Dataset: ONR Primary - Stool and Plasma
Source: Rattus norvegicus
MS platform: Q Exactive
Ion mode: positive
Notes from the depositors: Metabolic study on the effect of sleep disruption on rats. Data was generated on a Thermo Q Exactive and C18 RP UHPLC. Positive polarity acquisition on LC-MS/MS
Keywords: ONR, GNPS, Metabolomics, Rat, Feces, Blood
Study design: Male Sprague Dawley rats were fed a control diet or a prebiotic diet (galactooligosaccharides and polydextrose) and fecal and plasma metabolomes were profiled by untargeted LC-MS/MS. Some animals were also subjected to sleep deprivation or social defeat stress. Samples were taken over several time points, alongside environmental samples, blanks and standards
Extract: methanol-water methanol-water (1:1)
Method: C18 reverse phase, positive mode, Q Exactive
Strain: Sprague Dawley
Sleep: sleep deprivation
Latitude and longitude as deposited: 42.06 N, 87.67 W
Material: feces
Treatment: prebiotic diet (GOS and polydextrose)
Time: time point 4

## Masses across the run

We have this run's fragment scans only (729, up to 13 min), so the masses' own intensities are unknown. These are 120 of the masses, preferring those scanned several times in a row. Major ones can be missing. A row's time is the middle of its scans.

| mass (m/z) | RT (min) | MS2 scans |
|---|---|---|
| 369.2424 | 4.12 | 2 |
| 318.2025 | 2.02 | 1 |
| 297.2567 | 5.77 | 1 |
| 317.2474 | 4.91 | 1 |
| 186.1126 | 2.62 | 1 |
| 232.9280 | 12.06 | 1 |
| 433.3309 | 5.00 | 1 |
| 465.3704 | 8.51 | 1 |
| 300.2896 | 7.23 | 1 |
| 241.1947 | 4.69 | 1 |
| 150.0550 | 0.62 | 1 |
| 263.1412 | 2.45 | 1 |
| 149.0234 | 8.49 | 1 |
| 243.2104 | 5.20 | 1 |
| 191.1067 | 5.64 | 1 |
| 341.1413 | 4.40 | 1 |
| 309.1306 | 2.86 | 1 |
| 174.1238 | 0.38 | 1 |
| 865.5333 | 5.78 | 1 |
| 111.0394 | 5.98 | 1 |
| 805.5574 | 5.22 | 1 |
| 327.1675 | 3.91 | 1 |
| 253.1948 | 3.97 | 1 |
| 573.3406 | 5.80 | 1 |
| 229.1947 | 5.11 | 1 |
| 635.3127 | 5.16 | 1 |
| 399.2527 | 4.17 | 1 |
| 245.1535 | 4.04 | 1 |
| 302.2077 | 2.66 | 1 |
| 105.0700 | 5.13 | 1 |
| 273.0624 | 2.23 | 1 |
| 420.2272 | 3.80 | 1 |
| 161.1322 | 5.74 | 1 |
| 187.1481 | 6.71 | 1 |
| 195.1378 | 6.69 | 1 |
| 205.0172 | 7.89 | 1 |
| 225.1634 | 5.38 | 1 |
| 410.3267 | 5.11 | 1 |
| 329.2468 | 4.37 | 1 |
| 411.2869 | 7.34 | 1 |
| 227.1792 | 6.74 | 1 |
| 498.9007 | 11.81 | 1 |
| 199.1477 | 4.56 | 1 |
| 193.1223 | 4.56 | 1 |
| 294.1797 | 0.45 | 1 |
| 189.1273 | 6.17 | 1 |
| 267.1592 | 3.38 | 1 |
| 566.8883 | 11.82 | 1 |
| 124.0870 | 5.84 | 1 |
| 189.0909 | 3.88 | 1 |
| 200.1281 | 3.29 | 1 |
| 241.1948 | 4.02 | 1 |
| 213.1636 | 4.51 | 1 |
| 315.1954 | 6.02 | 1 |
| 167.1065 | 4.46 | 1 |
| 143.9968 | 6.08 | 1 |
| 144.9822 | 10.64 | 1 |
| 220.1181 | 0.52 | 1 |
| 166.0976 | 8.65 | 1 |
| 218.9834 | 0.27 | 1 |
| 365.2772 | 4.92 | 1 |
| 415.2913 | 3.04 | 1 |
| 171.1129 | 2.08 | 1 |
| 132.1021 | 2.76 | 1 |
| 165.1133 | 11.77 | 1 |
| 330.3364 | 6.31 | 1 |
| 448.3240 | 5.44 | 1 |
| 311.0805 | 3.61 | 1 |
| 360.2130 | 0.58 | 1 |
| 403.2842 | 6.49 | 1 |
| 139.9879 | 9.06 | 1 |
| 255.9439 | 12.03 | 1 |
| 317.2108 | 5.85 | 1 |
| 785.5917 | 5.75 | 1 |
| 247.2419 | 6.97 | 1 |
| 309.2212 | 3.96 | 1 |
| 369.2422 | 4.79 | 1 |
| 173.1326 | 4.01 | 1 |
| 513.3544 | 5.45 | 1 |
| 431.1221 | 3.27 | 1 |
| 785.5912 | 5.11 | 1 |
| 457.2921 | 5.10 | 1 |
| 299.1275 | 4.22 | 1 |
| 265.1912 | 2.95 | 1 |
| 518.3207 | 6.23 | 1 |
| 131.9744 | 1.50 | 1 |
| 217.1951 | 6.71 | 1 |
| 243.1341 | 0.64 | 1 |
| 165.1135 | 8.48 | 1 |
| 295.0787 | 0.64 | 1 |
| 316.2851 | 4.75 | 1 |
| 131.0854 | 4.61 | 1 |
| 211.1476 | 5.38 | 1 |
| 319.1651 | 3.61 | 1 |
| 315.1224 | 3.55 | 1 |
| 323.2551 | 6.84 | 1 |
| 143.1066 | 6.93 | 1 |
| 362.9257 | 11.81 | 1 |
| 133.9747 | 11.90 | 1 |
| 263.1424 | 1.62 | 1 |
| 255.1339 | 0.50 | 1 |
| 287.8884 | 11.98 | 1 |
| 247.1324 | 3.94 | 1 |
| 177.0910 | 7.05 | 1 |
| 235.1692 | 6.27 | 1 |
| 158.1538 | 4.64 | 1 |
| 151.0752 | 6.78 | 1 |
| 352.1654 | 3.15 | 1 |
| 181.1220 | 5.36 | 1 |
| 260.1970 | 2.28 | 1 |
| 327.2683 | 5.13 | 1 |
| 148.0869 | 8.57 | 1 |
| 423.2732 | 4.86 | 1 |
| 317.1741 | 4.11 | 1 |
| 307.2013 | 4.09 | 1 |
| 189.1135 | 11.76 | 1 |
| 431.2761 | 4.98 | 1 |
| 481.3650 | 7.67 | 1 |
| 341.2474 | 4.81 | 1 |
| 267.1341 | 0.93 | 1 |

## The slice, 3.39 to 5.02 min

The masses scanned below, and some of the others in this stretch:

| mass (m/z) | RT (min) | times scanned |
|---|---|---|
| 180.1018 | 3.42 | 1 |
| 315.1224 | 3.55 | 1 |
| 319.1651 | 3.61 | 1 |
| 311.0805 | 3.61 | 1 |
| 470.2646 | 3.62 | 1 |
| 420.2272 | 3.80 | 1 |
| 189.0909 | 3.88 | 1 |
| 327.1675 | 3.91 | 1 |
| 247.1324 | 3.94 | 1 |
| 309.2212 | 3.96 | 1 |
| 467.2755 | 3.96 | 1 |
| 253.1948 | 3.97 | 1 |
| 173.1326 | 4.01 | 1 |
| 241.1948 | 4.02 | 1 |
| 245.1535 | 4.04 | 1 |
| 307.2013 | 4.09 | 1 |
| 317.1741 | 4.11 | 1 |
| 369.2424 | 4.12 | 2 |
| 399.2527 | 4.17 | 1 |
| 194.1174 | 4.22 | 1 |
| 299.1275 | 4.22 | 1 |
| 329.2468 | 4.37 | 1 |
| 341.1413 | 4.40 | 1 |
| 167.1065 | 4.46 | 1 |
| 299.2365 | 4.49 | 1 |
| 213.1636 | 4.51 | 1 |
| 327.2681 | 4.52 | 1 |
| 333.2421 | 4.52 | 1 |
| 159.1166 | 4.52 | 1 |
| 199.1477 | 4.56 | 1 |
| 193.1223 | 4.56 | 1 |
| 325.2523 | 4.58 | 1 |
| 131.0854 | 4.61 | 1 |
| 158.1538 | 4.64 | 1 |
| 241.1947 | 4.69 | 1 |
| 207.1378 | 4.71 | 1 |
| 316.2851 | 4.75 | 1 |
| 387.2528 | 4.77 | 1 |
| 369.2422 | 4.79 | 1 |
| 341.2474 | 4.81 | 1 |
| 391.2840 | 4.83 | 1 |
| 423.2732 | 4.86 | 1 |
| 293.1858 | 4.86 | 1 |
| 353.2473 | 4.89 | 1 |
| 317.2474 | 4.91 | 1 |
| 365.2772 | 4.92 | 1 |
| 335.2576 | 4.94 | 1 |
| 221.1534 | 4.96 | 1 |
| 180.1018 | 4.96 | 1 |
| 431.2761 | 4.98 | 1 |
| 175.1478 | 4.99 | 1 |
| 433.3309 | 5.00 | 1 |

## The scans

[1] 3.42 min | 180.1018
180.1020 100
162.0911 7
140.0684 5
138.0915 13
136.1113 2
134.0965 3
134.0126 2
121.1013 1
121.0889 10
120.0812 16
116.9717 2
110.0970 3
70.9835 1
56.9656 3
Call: The ion is C10H14NO2+.
Peak assignments:
- 110.0970 C7H12N+ (loss of C3H2O2)
- 120.0812 C8H10N+ (loss of C2H4O2)
- 121.0889 C8H11N+•
- 121.1013 C9H13+ (loss of CHNO2)
- 134.0965 C9H12N+ (loss of CH2O2)
- 138.0915 C8H12NO+ (loss of C2H2O)
- 162.0911 C10H12NO+ (loss of H2O)
- 180.1020 C10H14NO2+ precursor

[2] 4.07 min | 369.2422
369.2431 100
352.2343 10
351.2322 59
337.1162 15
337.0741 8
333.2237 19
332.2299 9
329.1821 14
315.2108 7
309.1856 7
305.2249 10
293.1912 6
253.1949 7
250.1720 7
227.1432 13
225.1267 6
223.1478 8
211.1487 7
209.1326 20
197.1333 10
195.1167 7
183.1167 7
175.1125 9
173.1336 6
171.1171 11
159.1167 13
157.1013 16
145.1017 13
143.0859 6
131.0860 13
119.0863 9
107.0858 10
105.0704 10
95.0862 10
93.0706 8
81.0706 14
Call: The ion is C24H33O3+.
Peak assignments:
- 81.0706 C6H9+
- 93.0706 C7H9+
- 95.0862 C7H11+
- 105.0704 C8H9+
- 107.0858 C8H11+
- 119.0863 C9H11+
- 131.0860 C10H11+
- 143.0859 C11H11+
- 145.1017 C11H13+
- 157.1013 C12H13+
- 159.1167 C12H15+
- 171.1171 C13H15+
- 173.1336 C13H17+
- 175.1125 C12H15O+
- 183.1167 C14H15+
- 195.1167 C15H15+
- 197.1333 C15H17+
- 209.1326 C16H17+
- 211.1487 C16H19+
- 223.1478 C17H19+
- 227.1432 C16H19O+
- 250.1720 C19H22+•
- 253.1949 C19H25+
- 293.1912 C21H25O+ (loss of C3H8O2)
- 309.1856 C21H25O2+ (loss of C3H8O)
- 315.2108 C24H27+ (loss of 3 H2O)
- 351.2322 C24H31O2+ (loss of H2O)
- 369.2431 C24H33O3+ precursor

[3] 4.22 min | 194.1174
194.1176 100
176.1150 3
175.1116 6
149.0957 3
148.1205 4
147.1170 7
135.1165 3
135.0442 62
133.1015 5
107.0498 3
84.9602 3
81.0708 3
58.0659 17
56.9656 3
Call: The ion is C11H16NO2+.
Peak assignments:
- 58.0659 C3H8N+
- 81.0708 C6H9+
- 107.0498 C7H7O+ (loss of C4H9NO)
- 133.1015 C10H13+ (loss of CH3NO2)
- 135.0442 C8H7O2+ (loss of C3H9N)
- 135.1165 C10H15+ (loss of CHNO2)
- 149.0957 C10H13O+ (loss of CH3NO)
- 194.1176 C11H16NO2+ precursor

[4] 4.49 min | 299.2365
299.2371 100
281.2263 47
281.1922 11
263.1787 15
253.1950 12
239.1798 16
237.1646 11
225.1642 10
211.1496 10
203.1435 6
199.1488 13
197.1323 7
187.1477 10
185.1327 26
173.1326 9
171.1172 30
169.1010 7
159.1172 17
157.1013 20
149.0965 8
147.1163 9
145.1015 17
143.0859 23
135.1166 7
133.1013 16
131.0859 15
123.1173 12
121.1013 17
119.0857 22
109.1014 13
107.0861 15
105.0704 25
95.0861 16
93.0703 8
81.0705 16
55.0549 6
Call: The ion is C21H31O+.
Peak assignments:
- 55.0549 C4H7+
- 81.0705 C6H9+
- 93.0703 C7H9+
- 95.0861 C7H11+
- 105.0704 C8H9+
- 107.0861 C8H11+
- 109.1014 C8H13+
- 119.0857 C9H11+
- 121.1013 C9H13+
- 123.1173 C9H15+
- 131.0859 C10H11+
- 133.1013 C10H13+
- 135.1166 C10H15+
- 143.0859 C11H11+
- 145.1015 C11H13+
- 147.1163 C11H15+
- 149.0965 C10H13O+
- 157.1013 C12H13+
- 159.1172 C12H15+
- 169.1010 C13H13+
- 171.1172 C13H15+
- 173.1326 C13H17+
- 185.1327 C14H17+
- 187.1477 C14H19+
- 197.1323 C15H17+
- 199.1488 C15H19+
- 203.1435 C14H19O+ (loss of C7H12)
- 225.1642 C17H21+ (loss of C4H10O)
- 237.1646 C18H21+
- 239.1798 C18H23+ (loss of C3H8O)
- 253.1950 C19H25+ (loss of C2H6O)
- 281.2263 C21H29+ (loss of H2O)
- 299.2371 C21H31O+ precursor

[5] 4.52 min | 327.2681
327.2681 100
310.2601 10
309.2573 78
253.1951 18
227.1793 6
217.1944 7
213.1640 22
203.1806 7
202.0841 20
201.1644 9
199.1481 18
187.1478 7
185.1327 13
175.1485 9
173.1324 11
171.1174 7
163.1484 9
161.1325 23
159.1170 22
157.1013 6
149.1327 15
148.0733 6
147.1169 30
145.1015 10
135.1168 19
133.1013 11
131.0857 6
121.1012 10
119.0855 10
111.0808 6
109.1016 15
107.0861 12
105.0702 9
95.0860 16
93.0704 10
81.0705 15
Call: The ion is C23H35O+.
Candidates for C23H34O [M+H]+, with the chance of each:
- C=C1C=CCC23CCC4C(CCC5CC(O)CCC54C)C2CCC13: 0.07
- C#CC(C)C1CCC2C3CC=C4CC(O)CCC4(C)C3CCC12C: 0.06
- CC1CC(O)CC2CCC3=C4CCC5CCCCC5C4=CCC3C12: 0.03
- none of these: 0.84
Peak assignments:
- 81.0705 C6H9+
- 93.0704 C7H9+
- 95.0860 C7H11+
- 105.0702 C8H9+
- 107.0861 C8H11+
- 109.1016 C8H13+
- 111.0808 C7H11O+
- 119.0855 C9H11+
- 121.1012 C9H13+
- 131.0857 C10H11+
- 133.1013 C10H13+
- 135.1168 C10H15+
- 145.1015 C11H13+
- 147.1169 C11H15+
- 149.1327 C11H17+
- 157.1013 C12H13+
- 159.1170 C12H15+
- 161.1325 C12H17+
- 163.1484 C12H19+
- 171.1174 C13H15+
- 173.1324 C13H17+
- 175.1485 C13H19+
- 185.1327 C14H17+
- 187.1478 C14H19+
- 199.1481 C15H19+
- 201.1644 C15H21+
- 203.1806 C15H23+
- 213.1640 C16H21+
- 227.1793 C17H23+
- 253.1951 C19H25+ (loss of C4H10O)
- 309.2573 C23H33+ (loss of H2O)
- 327.2681 C23H35O+ precursor

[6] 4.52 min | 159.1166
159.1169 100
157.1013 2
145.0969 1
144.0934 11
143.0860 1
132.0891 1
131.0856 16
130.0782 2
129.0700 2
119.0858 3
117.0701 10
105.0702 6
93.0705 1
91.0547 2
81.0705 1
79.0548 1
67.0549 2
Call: The ion is C12H15+.
Peak assignments:
- 67.0549 C5H7+ (loss of C7H8)
- 79.0548 C6H7+ (loss of C6H8)
- 81.0705 C6H9+ (loss of C6H6)
- 91.0547 C7H7+ (loss of C5H8)
- 93.0705 C7H9+ (loss of C5H6)
- 105.0702 C8H9+ (loss of C4H6)
- 117.0701 C9H9+ (loss of C3H6)
- 119.0858 C9H11+ (loss of C3H4)
- 129.0700 C10H9+ (loss of C2H6)
- 130.0782 C10H10+•
- 131.0856 C10H11+ (loss of C2H4)
- 143.0860 C11H11+ (loss of CH4)
- 144.0934 C11H12+•
- 159.1169 C12H15+ precursor

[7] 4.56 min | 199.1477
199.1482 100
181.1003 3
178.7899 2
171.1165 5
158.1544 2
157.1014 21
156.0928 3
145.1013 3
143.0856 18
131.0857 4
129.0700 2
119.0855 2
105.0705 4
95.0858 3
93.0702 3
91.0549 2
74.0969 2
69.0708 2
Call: The ion is C15H19+.
Peak assignments:
- 69.0708 C5H9+
- 91.0549 C7H7+
- 93.0702 C7H9+
- 95.0858 C7H11+
- 105.0705 C8H9+ (loss of C7H10)
- 119.0855 C9H11+ (loss of C6H8)
- 129.0700 C10H9+ (loss of C5H10)
- 131.0857 C10H11+ (loss of C5H8)
- 143.0856 C11H11+ (loss of C4H8)
- 145.1013 C11H13+ (loss of C4H6)
- 156.0928 C12H12+•
- 157.1014 C12H13+ (loss of C3H6)
- 171.1165 C13H15+ (loss of C2H4)
- 199.1482 C15H19+ precursor

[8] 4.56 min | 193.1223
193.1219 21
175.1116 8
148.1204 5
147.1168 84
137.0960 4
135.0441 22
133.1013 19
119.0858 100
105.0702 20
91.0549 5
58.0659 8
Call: The ion is C12H17O2+.
Peak assignments:
- 91.0549 C7H7+
- 105.0702 C8H9+ (loss of C4H8O2)
- 119.0858 C9H11+ (loss of C3H6O2)
- 133.1013 C10H13+ (loss of C2H4O2)
- 135.0441 C8H7O2+ (loss of C4H10)
- 137.0960 C9H13O+ (loss of C3H4O)
- 147.1168 C11H15+ (loss of CH2O2)
- 175.1116 C12H15O+ (loss of H2O)
- 193.1219 C12H17O2+ precursor

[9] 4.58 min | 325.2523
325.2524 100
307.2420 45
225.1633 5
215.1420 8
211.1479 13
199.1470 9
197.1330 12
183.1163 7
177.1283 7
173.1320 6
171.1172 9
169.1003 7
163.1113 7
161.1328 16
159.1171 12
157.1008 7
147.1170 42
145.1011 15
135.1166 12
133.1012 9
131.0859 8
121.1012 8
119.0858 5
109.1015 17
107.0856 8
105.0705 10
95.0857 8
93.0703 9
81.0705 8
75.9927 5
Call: The ion is C23H33O+.
Candidates, with the chance of each:
- CC12CCC(O)CC1=CCC1C2CCC2(C)C1CC1CCCC(=O)C12 as [M+H-H2O]+: 0.06
- CC12CCC(O)CC1CCC1C2CCC23CC4CC4C(=O)C2CCC13 as [M+H-H2O]+: 0.05
- CC12CCC3C(C(=O)CC4CC(O)CCC43C)C1CCC2CCCC=O as [M+H-2H2O]+: 0.03
- none of these: 0.86
Peak assignments:
- 81.0705 C6H9+
- 93.0703 C7H9+
- 95.0857 C7H11+
- 105.0705 C8H9+
- 107.0856 C8H11+
- 109.1015 C8H13+
- 119.0858 C9H11+
- 121.1012 C9H13+
- 131.0859 C10H11+
- 133.1012 C10H13+
- 135.1166 C10H15+
- 145.1011 C11H13+
- 147.1170 C11H15+
- 157.1008 C12H13+
- 159.1171 C12H15+
- 161.1328 C12H17+
- 163.1113 C11H15O+
- 171.1172 C13H15+
- 173.1320 C13H17+
- 177.1283 C12H17O+
- 183.1163 C14H15+
- 197.1330 C15H17+
- 211.1479 C16H19+
- 225.1633 C17H21+
- 307.2420 C23H31+ (loss of H2O)
- 325.2524 C23H33O+ precursor

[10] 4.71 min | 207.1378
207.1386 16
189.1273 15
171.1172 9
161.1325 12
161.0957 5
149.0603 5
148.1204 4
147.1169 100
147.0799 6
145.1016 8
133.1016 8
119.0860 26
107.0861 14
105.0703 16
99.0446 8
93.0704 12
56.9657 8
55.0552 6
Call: The ion is C13H19O2+.
Peak assignments:
- 55.0552 C4H7+
- 93.0704 C7H9+
- 99.0446 C5H7O2+
- 105.0703 C8H9+
- 107.0861 C8H11+
- 119.0860 C9H11+ (loss of C4H8O2)
- 133.1016 C10H13+ (loss of C3H6O2)
- 145.1016 C11H13+ (loss of C2H6O2)
- 147.0799 C10H11O+ (loss of C3H8O)
- 147.1169 C11H15+ (loss of C2H4O2)
- 149.0603 C9H9O2+ (loss of C4H10)
- 161.0957 C11H13O+ (loss of C2H6O)
- 161.1325 C12H17+ (loss of CH2O2)
- 171.1172 C13H15+ (loss of 2 H2O)
- 189.1273 C13H17O+ (loss of H2O)
- 207.1386 C13H19O2+ precursor

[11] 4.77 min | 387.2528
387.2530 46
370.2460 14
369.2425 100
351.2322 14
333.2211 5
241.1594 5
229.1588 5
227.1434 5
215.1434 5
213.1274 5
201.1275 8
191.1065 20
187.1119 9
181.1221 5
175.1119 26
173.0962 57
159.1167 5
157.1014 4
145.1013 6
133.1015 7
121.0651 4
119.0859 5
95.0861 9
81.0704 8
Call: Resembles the [M+H-2H2O]+ spectrum of Muricholic acid (CC(CCC(=O)O)C1CCC2C3C(O)C(O)C4CC(O)CCC4(C)C3CCC12C, m/z 373.2737); the precursor differs by +O -H2. That gives C24H35O4+. Probably CH2 oxidized to a carbonyl; the site is not known. The link is tentative.
Peak assignments:
- 81.0704 C6H9+
- 95.0861 C7H11+
- 119.0859 C9H11+
- 121.0651 C8H9O+
- 133.1015 C10H13+
- 145.1013 C11H13+
- 157.1014 C12H13+
- 159.1167 C12H15+
- 173.0962 C12H13O+
- 175.1119 C12H15O+
- 181.1221 C11H17O2+
- 187.1119 C13H15O+
- 191.1065 C12H15O2+
- 201.1275 C14H17O+
- 213.1274 C15H17O+
- 227.1434 C16H19O+
- 229.1588 C16H21O+
- 241.1594 C17H21O+
- 333.2211 C24H29O+ (loss of 3 H2O)
- 351.2322 C24H31O2+ (loss of 2 H2O)
- 369.2425 C24H33O3+ (loss of H2O)
- 387.2530 C24H35O4+ precursor

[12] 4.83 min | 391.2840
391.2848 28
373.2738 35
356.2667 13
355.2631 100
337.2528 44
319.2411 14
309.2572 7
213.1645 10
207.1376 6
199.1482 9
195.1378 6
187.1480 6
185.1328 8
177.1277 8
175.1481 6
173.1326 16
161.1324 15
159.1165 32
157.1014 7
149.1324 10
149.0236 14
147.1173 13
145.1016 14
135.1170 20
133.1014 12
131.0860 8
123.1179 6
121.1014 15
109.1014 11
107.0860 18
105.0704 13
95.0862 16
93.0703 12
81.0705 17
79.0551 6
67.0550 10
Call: C24H39O4+; most likely C24H38O4 as [M+H]+. No structure assigned.
Candidates for C24H38O4 [M+H]+, with the chance of each:
- CC(CCC(=O)O)C1CCC2C3CC(=O)C4CC(O)CCC4(C)C3CCC12C: 0.09
- 3beta,7beta-Dihydroxychol-5-en-24-oic Acid, CC(CCC(=O)O)C1CCC2C3C(O)C=C4CC(O)CCC4(C)C3CCC12C: 0.05
- none of these: 0.86
Peak assignments:
- 67.0550 C5H7+
- 79.0551 C6H7+
- 81.0705 C6H9+
- 93.0703 C7H9+
- 95.0862 C7H11+
- 105.0704 C8H9+
- 107.0860 C8H11+
- 109.1014 C8H13+
- 121.1014 C9H13+
- 123.1179 C9H15+
- 131.0860 C10H11+
- 133.1014 C10H13+
- 135.1170 C10H15+
- 145.1016 C11H13+
- 147.1173 C11H15+
- 149.0236 C8H5O3+
- 149.1324 C11H17+
- 157.1014 C12H13+
- 159.1165 C12H15+
- 161.1324 C12H17+
- 173.1326 C13H17+
- 175.1481 C13H19+
- 177.1277 C12H17O+
- 185.1328 C14H17+
- 187.1480 C14H19+
- 195.1378 C12H19O2+
- 199.1482 C15H19+
- 207.1376 C13H19O2+
- 213.1645 C16H21+
- 309.2572 C23H33+
- 337.2528 C24H33O+ (loss of 3 H2O)
- 355.2631 C24H35O2+ (loss of 2 H2O)
- 373.2738 C24H37O3+ (loss of H2O)
- 391.2848 C24H39O4+ precursor

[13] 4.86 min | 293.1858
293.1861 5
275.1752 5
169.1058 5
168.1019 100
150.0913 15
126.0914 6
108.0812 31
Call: The ion is C16H25N2O3+.
Peak assignments:
- 108.0812 C7H10N+
- 126.0914 C7H12NO+
- 150.0913 C9H12NO+
- 168.1019 C9H14NO2+
- 275.1752 C16H23N2O2+ (loss of H2O)
- 293.1861 C16H25N2O3+ precursor

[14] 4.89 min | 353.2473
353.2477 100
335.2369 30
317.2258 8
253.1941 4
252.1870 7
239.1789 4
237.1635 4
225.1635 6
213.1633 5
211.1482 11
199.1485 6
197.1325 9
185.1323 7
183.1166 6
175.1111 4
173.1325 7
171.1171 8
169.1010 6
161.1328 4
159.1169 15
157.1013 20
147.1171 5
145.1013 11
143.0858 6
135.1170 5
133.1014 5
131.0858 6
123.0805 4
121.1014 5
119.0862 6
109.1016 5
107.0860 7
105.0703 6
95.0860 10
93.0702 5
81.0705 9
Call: The ion is C24H33O2+. Likely class: Steroids and steroid derivatives.
Peak assignments:
- 81.0705 C6H9+
- 93.0702 C7H9+
- 95.0860 C7H11+
- 105.0703 C8H9+
- 107.0860 C8H11+
- 109.1016 C8H13+
- 119.0862 C9H11+
- 121.1014 C9H13+
- 123.0805 C8H11O+
- 131.0858 C10H11+
- 133.1014 C10H13+
- 135.1170 C10H15+
- 143.0858 C11H11+
- 145.1013 C11H13+
- 147.1171 C11H15+
- 157.1013 C12H13+
- 159.1169 C12H15+
- 161.1328 C12H17+
- 169.1010 C13H13+
- 171.1171 C13H15+
- 173.1325 C13H17+
- 183.1166 C14H15+
- 185.1323 C14H17+
- 197.1325 C15H17+
- 199.1485 C15H19+
- 211.1482 C16H19+
- 213.1633 C16H21+
- 225.1635 C17H21+
- 237.1635 C18H21+
- 239.1789 C18H23+
- 252.1870 C19H24+•
- 317.2258 C24H29+ (loss of 2 H2O)
- 335.2369 C24H31O+ (loss of H2O)
- 353.2477 C24H33O2+ precursor

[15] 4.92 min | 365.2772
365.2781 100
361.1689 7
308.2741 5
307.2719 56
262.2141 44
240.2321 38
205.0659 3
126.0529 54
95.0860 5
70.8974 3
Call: [M+Na]+ of C19H38N2O3: Lauramidopropyl betaine, CCCCCCCCCCCC(=O)NCCC[N+](C)(C)CC(=O)[O-], or an isomer much like it.
Peak assignments:
- 95.0860 C7H11+
- 126.0529 C4H9NNaO2+
- 240.2321 C15H30NO+
- 262.2141 C15H29NNaO+
- 307.2719 C17H36N2NaO+ (loss of C2H2O2)
- 365.2781 C19H38N2NaO3+ precursor

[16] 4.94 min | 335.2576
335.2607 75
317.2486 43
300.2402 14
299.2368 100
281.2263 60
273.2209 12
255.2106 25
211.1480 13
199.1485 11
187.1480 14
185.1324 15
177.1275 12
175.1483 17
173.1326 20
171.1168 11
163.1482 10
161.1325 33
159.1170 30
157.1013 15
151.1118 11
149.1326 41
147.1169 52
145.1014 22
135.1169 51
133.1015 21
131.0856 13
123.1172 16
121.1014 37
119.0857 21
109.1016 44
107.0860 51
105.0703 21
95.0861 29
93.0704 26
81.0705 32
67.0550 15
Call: [M+H]+ of C21H34O3. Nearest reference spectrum 11-Keto-pregnanediol, CC(O)C1CCC2C3CCC4CC(O)CCC4(C)C3C(=O)CC12C; the fit is partial, so an isomer is as likely.
Peak assignments:
- 95.0861 C7H11+
- 105.0703 C8H9+
- 107.0860 C8H11+
- 109.1016 C8H13+
- 119.0857 C9H11+
- 121.1014 C9H13+
- 123.1172 C9H15+
- 131.0856 C10H11+
- 133.1015 C10H13+
- 135.1169 C10H15+
- 145.1014 C11H13+
- 147.1169 C11H15+
- 149.1326 C11H17+
- 157.1013 C12H13+
- 159.1170 C12H15+
- 161.1325 C12H17+
- 171.1168 C13H15+
- 173.1326 C13H17+
- 175.1483 C13H19+
- 177.1275 C12H17O+
- 187.1480 C14H19+
- 255.2106 C19H27+
- 281.2263 C21H29+ (loss of 3 H2O)
- 299.2368 C21H31O+ (loss of 2 H2O)
- 317.2486 C21H33O2+ (loss of H2O)
- 335.2607 C21H35O3+ precursor

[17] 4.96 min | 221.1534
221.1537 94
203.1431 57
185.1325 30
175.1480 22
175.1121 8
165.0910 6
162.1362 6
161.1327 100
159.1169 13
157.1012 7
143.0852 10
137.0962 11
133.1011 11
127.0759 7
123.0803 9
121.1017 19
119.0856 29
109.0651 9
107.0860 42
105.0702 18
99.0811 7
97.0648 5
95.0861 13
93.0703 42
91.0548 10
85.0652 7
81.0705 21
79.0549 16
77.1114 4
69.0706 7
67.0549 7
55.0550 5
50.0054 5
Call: The ion is C14H21O2+.
Peak assignments:
- 55.0550 C4H7+
- 67.0549 C5H7+
- 69.0706 C5H9+
- 79.0549 C6H7+
- 81.0705 C6H9+
- 85.0652 C5H9O+
- 91.0548 C7H7+
- 93.0703 C7H9+
- 95.0861 C7H11+
- 97.0648 C6H9O+
- 99.0811 C6H11O+
- 105.0702 C8H9+
- 107.0860 C8H11+
- 109.0651 C7H9O+
- 119.0856 C9H11+
- 121.1017 C9H13+
- 123.0803 C8H11O+ (loss of C6H10O)
- 127.0759 C7H11O2+ (loss of C7H10)
- 133.1011 C10H13+ (loss of C4H8O2)
- 137.0962 C9H13O+ (loss of C5H8O)
- 143.0852 C11H11+
- 157.1012 C12H13+
- 159.1169 C12H15+ (loss of C2H6O2)
- 161.1327 C12H17+ (loss of C2H4O2)
- 165.0910 C10H13O2+ (loss of C4H8)
- 175.1121 C12H15O+ (loss of C2H6O)
- 175.1480 C13H19+ (loss of CH2O2)
- 185.1325 C14H17+ (loss of 2 H2O)
- 203.1431 C14H19O+ (loss of H2O)
- 221.1537 C14H21O2+ precursor

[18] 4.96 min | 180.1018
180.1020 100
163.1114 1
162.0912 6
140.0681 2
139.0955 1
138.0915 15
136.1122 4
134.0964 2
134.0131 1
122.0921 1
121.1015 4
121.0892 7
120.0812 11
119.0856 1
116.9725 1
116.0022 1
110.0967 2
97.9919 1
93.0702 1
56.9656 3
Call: The ion is C10H14NO2+.
Peak assignments:
- 93.0702 C7H9+ (loss of C3H5NO2)
- 110.0967 C7H12N+ (loss of C3H2O2)
- 119.0856 C9H11+ (loss of CH3NO2)
- 120.0812 C8H10N+ (loss of C2H4O2)
- 121.0892 C8H11N+•
- 121.1015 C9H13+ (loss of CHNO2)
- 134.0964 C9H12N+ (loss of CH2O2)
- 136.1122 C9H14N+ (loss of CO2)
- 138.0915 C8H12NO+ (loss of C2H2O)
- 162.0912 C10H12NO+ (loss of H2O)
- 180.1020 C10H14NO2+ precursor

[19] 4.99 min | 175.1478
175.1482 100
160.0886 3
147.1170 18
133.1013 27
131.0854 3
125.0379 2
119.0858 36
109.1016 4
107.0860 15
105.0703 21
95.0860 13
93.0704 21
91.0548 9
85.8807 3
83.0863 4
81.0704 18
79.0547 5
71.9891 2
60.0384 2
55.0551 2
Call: The ion is C13H19+.
Peak assignments:
- 55.0551 C4H7+
- 79.0547 C6H7+ (loss of C7H12)
- 81.0704 C6H9+ (loss of C7H10)
- 83.0863 C6H11+ (loss of C7H8)
- 91.0548 C7H7+ (loss of C6H12)
- 93.0704 C7H9+ (loss of C6H10)
- 95.0860 C7H11+ (loss of C6H8)
- 105.0703 C8H9+ (loss of C5H10)
- 107.0860 C8H11+ (loss of C5H8)
- 109.1016 C8H13+ (loss of C5H6)
- 119.0858 C9H11+ (loss of C4H8)
- 131.0854 C10H11+ (loss of C3H8)
- 133.1013 C10H13+ (loss of C3H6)
- 147.1170 C11H15+ (loss of C2H4)
- 175.1482 C13H19+ precursor

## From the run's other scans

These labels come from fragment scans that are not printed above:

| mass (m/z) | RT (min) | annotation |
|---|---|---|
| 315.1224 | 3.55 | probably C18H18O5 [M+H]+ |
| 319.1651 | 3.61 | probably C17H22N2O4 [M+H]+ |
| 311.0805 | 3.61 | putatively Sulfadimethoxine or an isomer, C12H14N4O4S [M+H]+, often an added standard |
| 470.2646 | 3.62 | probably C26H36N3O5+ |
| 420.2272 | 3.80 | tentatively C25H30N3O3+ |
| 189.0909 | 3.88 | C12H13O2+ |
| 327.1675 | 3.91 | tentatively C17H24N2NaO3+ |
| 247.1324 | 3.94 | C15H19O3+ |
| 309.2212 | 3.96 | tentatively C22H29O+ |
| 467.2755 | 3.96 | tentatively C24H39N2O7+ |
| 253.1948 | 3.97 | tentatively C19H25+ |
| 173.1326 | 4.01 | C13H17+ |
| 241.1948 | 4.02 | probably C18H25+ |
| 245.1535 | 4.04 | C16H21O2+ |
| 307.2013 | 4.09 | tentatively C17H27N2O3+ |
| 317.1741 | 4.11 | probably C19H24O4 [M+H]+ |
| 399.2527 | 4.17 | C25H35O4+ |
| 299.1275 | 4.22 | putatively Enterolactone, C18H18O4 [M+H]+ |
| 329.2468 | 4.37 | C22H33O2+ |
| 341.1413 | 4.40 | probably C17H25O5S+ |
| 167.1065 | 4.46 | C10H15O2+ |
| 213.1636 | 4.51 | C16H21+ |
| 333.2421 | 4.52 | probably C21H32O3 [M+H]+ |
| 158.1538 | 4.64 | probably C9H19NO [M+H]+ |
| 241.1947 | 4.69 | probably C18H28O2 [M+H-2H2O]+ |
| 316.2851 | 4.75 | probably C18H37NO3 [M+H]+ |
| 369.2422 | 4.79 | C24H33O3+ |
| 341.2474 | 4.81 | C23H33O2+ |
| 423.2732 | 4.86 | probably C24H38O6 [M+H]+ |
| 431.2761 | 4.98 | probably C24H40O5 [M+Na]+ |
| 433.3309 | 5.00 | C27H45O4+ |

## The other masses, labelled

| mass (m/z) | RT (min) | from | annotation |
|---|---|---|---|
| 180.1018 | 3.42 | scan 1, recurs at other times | C10H14NO2+ (perhaps background, or a peak's tail) |
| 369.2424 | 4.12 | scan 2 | C24H33O3+ |
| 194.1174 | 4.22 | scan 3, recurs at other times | C11H16NO2+ (perhaps background, or a peak's tail) |
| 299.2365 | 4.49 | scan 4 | C21H31O+ |
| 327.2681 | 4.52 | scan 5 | C23H35O+ |
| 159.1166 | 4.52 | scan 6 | C12H15+ |
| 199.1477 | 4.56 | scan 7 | C15H19+ |
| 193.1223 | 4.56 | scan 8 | C12H17O2+ |
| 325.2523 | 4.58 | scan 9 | C23H33O+ |
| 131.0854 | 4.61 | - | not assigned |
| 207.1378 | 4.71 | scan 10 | C13H19O2+ |
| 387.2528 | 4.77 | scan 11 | C24H35O4+ |
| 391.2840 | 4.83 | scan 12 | probably C24H38O4 [M+H]+ |
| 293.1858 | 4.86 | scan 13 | C16H25N2O3+ |
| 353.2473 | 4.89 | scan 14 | C24H33O2+ |
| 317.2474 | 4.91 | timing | probably [M+H-H2O]+ of the molecule that gives 335.2576 (tentatively 11-Keto-pregnanediol or an isomer) |
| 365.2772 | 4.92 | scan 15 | Lauramidopropyl betaine or an isomer, C19H38N2O3 [M+Na]+, usually a lab contaminant |
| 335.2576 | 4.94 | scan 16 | tentatively 11-Keto-pregnanediol or an isomer, C21H34O3 [M+H]+ |
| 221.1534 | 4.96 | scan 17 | C14H21O2+ |
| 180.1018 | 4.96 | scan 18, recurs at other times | C10H14NO2+ (perhaps background, or a peak's tail) |
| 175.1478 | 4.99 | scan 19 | C13H19+ |

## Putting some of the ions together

- At 4.94 min, 2 masses probably come from one molecule, tentatively 11-Keto-pregnanediol or an isomer (C21H34O3): 335.2576 [M+H]+ and 317.2474 [M+H-H2O]+.